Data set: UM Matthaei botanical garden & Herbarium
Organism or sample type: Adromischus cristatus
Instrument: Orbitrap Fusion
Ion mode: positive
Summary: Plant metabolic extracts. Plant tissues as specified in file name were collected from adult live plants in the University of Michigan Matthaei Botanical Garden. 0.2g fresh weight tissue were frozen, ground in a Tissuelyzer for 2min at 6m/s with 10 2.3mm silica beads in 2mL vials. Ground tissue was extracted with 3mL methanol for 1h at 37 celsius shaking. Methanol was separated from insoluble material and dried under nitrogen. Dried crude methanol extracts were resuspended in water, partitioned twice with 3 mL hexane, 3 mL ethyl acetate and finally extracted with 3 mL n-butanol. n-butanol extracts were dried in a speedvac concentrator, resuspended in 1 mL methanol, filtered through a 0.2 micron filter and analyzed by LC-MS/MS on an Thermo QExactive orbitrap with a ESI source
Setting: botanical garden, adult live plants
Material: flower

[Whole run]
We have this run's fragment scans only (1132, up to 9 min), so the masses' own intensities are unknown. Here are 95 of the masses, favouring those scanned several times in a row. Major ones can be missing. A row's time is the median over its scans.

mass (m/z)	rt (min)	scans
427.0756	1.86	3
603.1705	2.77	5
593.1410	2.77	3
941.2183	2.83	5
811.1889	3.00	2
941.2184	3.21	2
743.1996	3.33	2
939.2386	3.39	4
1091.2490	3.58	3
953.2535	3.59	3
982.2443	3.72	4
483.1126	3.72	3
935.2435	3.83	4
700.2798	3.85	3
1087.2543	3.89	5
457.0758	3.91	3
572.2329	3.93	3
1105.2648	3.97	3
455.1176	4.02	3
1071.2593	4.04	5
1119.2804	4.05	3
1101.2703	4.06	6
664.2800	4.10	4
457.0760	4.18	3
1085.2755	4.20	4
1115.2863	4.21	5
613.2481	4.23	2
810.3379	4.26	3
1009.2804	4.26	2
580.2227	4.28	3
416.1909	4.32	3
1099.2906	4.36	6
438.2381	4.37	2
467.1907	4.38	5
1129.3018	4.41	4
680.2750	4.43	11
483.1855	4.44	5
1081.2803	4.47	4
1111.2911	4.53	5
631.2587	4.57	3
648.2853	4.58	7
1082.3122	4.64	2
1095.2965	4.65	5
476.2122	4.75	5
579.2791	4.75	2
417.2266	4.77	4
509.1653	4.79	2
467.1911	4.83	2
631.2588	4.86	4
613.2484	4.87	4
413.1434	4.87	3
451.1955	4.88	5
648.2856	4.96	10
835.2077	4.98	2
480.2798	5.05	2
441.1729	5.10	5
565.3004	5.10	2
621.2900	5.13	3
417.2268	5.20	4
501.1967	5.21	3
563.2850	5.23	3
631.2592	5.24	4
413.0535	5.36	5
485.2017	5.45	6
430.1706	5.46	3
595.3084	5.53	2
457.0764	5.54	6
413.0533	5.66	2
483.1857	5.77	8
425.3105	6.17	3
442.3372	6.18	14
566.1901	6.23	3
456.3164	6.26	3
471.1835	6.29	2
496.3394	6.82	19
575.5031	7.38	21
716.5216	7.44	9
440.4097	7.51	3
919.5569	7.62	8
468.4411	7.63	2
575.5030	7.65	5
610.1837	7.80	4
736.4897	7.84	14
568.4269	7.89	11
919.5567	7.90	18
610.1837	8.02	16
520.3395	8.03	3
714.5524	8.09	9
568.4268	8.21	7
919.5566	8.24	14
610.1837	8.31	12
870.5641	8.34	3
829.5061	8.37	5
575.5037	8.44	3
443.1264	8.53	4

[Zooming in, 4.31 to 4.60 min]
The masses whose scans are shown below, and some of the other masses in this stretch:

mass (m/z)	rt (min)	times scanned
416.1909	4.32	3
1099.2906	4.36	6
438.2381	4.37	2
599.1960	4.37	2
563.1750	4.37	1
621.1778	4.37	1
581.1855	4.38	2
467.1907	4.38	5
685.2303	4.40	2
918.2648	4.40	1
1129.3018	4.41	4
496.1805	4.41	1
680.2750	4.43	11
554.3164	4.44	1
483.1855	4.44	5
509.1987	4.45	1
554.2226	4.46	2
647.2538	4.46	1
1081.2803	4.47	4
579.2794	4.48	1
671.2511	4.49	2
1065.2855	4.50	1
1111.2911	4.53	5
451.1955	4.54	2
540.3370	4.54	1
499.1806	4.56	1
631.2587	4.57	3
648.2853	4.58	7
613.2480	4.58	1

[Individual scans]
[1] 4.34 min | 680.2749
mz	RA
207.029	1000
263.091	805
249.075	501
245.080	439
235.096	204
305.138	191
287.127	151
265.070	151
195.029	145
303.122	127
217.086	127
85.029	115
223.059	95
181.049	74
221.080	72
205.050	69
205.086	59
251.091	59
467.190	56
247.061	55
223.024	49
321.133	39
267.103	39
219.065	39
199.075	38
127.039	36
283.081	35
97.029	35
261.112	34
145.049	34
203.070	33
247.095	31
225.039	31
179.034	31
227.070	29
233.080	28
Assigned ions: 305.138 C17H21O5+, 263.091 C14H15O5+, 249.075 C13H13O5+, 245.080 C14H13O4+, 235.096 C13H15O4+, 207.029 C10H7O5+. Best ion formula, uncertain: C29H46NO17+.

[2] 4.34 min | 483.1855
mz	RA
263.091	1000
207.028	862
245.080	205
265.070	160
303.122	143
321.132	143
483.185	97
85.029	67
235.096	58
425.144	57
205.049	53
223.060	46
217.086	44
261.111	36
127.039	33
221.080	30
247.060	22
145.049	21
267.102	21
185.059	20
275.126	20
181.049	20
Best ion formula, uncertain: C23H31O11+.

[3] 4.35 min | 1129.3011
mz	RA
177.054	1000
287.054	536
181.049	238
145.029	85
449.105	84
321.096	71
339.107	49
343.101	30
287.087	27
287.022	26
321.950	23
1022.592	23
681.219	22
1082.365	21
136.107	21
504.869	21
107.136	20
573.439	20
[2M+H]+ of C26H28O14; a weak lead is O=c1cc(-c2ccc(O)cc2)oc2c(C3OC(CO)C(O)C(O)C3OC3OC(CO)C(O)C3O)c(O)cc(O)c12 or something close to it. Another ion of the same compound would help confirm this.

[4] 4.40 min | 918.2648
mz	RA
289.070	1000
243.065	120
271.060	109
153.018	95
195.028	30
Best ion formula, uncertain: C42H48NO22+. A better scan would help confirm this.

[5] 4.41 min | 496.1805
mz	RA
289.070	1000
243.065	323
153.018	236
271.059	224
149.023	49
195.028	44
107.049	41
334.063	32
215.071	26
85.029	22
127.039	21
Assigned ions: 289.070 C15H13O6+, 271.059 C15H11O5+, 243.065 C14H11O4+, 153.018 C7H5O4+. Likely formula C23H26O11 ([M+NH4]+, ion C23H30NO11+).

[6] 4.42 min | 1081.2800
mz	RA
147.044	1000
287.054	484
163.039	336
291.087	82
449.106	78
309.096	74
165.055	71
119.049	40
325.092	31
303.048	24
Composition C51H53O26+; not identified further. Likely class: Flavonoids.

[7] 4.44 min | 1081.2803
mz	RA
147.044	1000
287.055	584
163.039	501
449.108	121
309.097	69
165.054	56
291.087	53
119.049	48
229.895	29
Composition C51H53O26+; not identified further. Likely class: Flavonoids.

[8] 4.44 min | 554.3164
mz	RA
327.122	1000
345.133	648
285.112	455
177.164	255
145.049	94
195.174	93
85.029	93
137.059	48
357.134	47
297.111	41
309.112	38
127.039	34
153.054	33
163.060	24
Composition C25H48NO12+; not identified further. A better scan would help confirm this. Much of the strong signal is not assigned to this ion.

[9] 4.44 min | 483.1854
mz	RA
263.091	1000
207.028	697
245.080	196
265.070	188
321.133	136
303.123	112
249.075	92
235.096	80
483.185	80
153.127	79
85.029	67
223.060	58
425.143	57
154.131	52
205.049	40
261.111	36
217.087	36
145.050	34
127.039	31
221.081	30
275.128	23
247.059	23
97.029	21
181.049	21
Fragment formulas: 265.070 C13H13O6+, 263.091 C14H15O5+, 245.080 C14H13O4+, 207.028 C10H7O5+. Best ion formula, uncertain: C23H31O11+.

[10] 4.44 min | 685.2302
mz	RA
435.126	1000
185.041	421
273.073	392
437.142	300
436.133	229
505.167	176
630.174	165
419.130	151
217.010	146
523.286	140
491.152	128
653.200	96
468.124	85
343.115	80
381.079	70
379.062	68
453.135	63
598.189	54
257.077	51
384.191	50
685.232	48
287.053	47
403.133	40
Losses from the precursor: C6H12O6 to 505.167. Likely formula C29H42O17 ([M+Na]+, ion C29H42NaO17+). Another ion of the same compound would help confirm this.

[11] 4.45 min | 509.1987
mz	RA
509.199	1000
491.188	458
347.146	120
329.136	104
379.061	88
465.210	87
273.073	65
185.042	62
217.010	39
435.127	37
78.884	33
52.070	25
Losses from the precursor: H2O to 491.188, CO2 to 465.210, C6H10O5 to 347.146, C6H12O6 to 329.136. Best ion formula, uncertain: C23H34NaO11+.

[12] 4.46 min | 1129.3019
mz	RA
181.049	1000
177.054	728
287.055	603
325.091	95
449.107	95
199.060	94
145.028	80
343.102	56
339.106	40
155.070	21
Composition C52H57O28+; not identified further. Another ion of the same compound would help confirm this.

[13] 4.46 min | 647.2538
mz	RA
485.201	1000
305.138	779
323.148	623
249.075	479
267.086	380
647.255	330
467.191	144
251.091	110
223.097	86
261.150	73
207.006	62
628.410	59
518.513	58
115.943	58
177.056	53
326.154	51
Losses from the precursor: C6H10O5 to 485.201, C6H12O6 to 467.191, C12H20O10 to 323.148. Formula: undetermined. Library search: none.

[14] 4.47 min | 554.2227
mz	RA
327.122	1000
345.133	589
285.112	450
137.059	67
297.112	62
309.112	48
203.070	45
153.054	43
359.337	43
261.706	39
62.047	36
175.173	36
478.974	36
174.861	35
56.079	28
Peaks explained: 345.133 C19H21O6+, 327.122 C19H19O5+. Likely formula C26H32O12 ([M+NH4]+, ion C26H36NO12+).

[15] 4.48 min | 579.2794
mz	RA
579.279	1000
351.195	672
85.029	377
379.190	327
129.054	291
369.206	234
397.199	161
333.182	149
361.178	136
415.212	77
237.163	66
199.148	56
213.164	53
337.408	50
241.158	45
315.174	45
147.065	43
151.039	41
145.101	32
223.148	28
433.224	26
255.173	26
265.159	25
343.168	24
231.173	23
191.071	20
Likely formula C30H42O11 ([M+H]+, ion C30H43O11+). Likely class: Steroids and steroid derivatives.

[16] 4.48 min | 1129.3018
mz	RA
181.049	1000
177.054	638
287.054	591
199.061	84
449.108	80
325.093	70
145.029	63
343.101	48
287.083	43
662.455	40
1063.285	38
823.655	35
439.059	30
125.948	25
Composition C52H57O28+; not identified further. Another ion of the same compound would help confirm this.

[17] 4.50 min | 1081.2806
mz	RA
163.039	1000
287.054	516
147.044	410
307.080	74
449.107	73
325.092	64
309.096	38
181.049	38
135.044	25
Assigned ions: 287.054 C15H11O6+, 163.039 C9H7O3+, 147.044 C9H7O2+. Composition C51H53O26+; not identified further.

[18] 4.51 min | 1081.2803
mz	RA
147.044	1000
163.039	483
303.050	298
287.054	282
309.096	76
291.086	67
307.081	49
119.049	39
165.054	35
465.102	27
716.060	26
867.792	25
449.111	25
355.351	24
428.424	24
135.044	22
Composition C51H53O26+; not identified further.

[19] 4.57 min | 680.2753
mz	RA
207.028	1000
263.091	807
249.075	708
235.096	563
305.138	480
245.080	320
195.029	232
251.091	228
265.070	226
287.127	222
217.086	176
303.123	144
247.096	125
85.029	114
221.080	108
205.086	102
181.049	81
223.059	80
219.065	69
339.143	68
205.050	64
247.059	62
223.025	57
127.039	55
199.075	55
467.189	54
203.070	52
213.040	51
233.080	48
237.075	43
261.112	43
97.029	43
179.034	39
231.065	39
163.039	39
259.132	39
Elutes with scan 10, and together they fit one molecule, C29H42O17, as [M+Na]+ there and [M+NH4]+ here. The ion is then C29H46NO17+.

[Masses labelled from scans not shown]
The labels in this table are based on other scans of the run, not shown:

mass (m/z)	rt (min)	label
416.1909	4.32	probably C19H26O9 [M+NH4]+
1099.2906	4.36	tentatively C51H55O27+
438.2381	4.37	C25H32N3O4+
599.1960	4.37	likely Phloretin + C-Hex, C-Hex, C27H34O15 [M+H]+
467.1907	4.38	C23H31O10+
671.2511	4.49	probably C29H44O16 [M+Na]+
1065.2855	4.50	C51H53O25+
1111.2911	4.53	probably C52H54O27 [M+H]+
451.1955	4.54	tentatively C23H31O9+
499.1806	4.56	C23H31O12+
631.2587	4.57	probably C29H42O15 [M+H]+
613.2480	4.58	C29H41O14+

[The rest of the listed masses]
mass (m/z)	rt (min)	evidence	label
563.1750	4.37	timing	probably [M+H-2H2O]+ of the molecule that gives 599.1960 (likely Phloretin + C-Hex, C-Hex)
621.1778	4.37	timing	probably [M+Na]+ of the molecule that gives 599.1960 (likely Phloretin + C-Hex, C-Hex)
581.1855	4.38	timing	probably [M+H-H2O]+ of the molecule that gives 599.1960 (likely Phloretin + C-Hex, C-Hex)
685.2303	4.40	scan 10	probably C29H42O17 [M+Na]+
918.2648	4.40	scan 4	tentatively C42H48NO22+
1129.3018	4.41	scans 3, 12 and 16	tentatively O=c1cc(-c2ccc(O)cc2)oc2c(C3OC(CO)C(O)C(O)C3OC3OC(CO)C(O)C3O)c(O)cc(O)c12 or an isomer, C26H28O14 [2M+H]+
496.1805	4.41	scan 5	probably C23H26O11 [M+NH4]+
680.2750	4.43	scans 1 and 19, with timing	probably [M+NH4]+ of the molecule that gives 685.2303 (C29H42O17)
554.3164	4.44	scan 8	probably C25H48NO12+ (the spectrum may be mixed)
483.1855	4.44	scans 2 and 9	tentatively C23H31O11+
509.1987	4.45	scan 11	tentatively C23H34NaO11+
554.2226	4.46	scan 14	probably C26H32O12 [M+NH4]+
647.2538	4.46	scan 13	not assigned
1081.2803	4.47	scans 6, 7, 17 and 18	C51H53O26+
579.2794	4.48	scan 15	probably C30H42O11 [M+H]+
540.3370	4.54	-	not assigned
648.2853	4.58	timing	probably [M+NH4]+ of the molecule that gives 631.2587 (C29H42O15)

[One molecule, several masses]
- At 4.37 min, 4 masses probably come from one molecule, likely Phloretin + C-Hex, C-Hex (C27H34O15): 599.1960 [M+H]+, 621.1778 [M+Na]+, 581.1855 [M+H-H2O]+ and 563.1750 [M+H-2H2O]+.
- At 4.40 min, 2 masses probably come from one molecule, C29H42O17: 685.2303 [M+Na]+ and 680.2750 [M+NH4]+.
- At 4.57 min, 2 masses probably come from one molecule, C29H42O15: 631.2587 [M+H]+ and 648.2853 [M+NH4]+.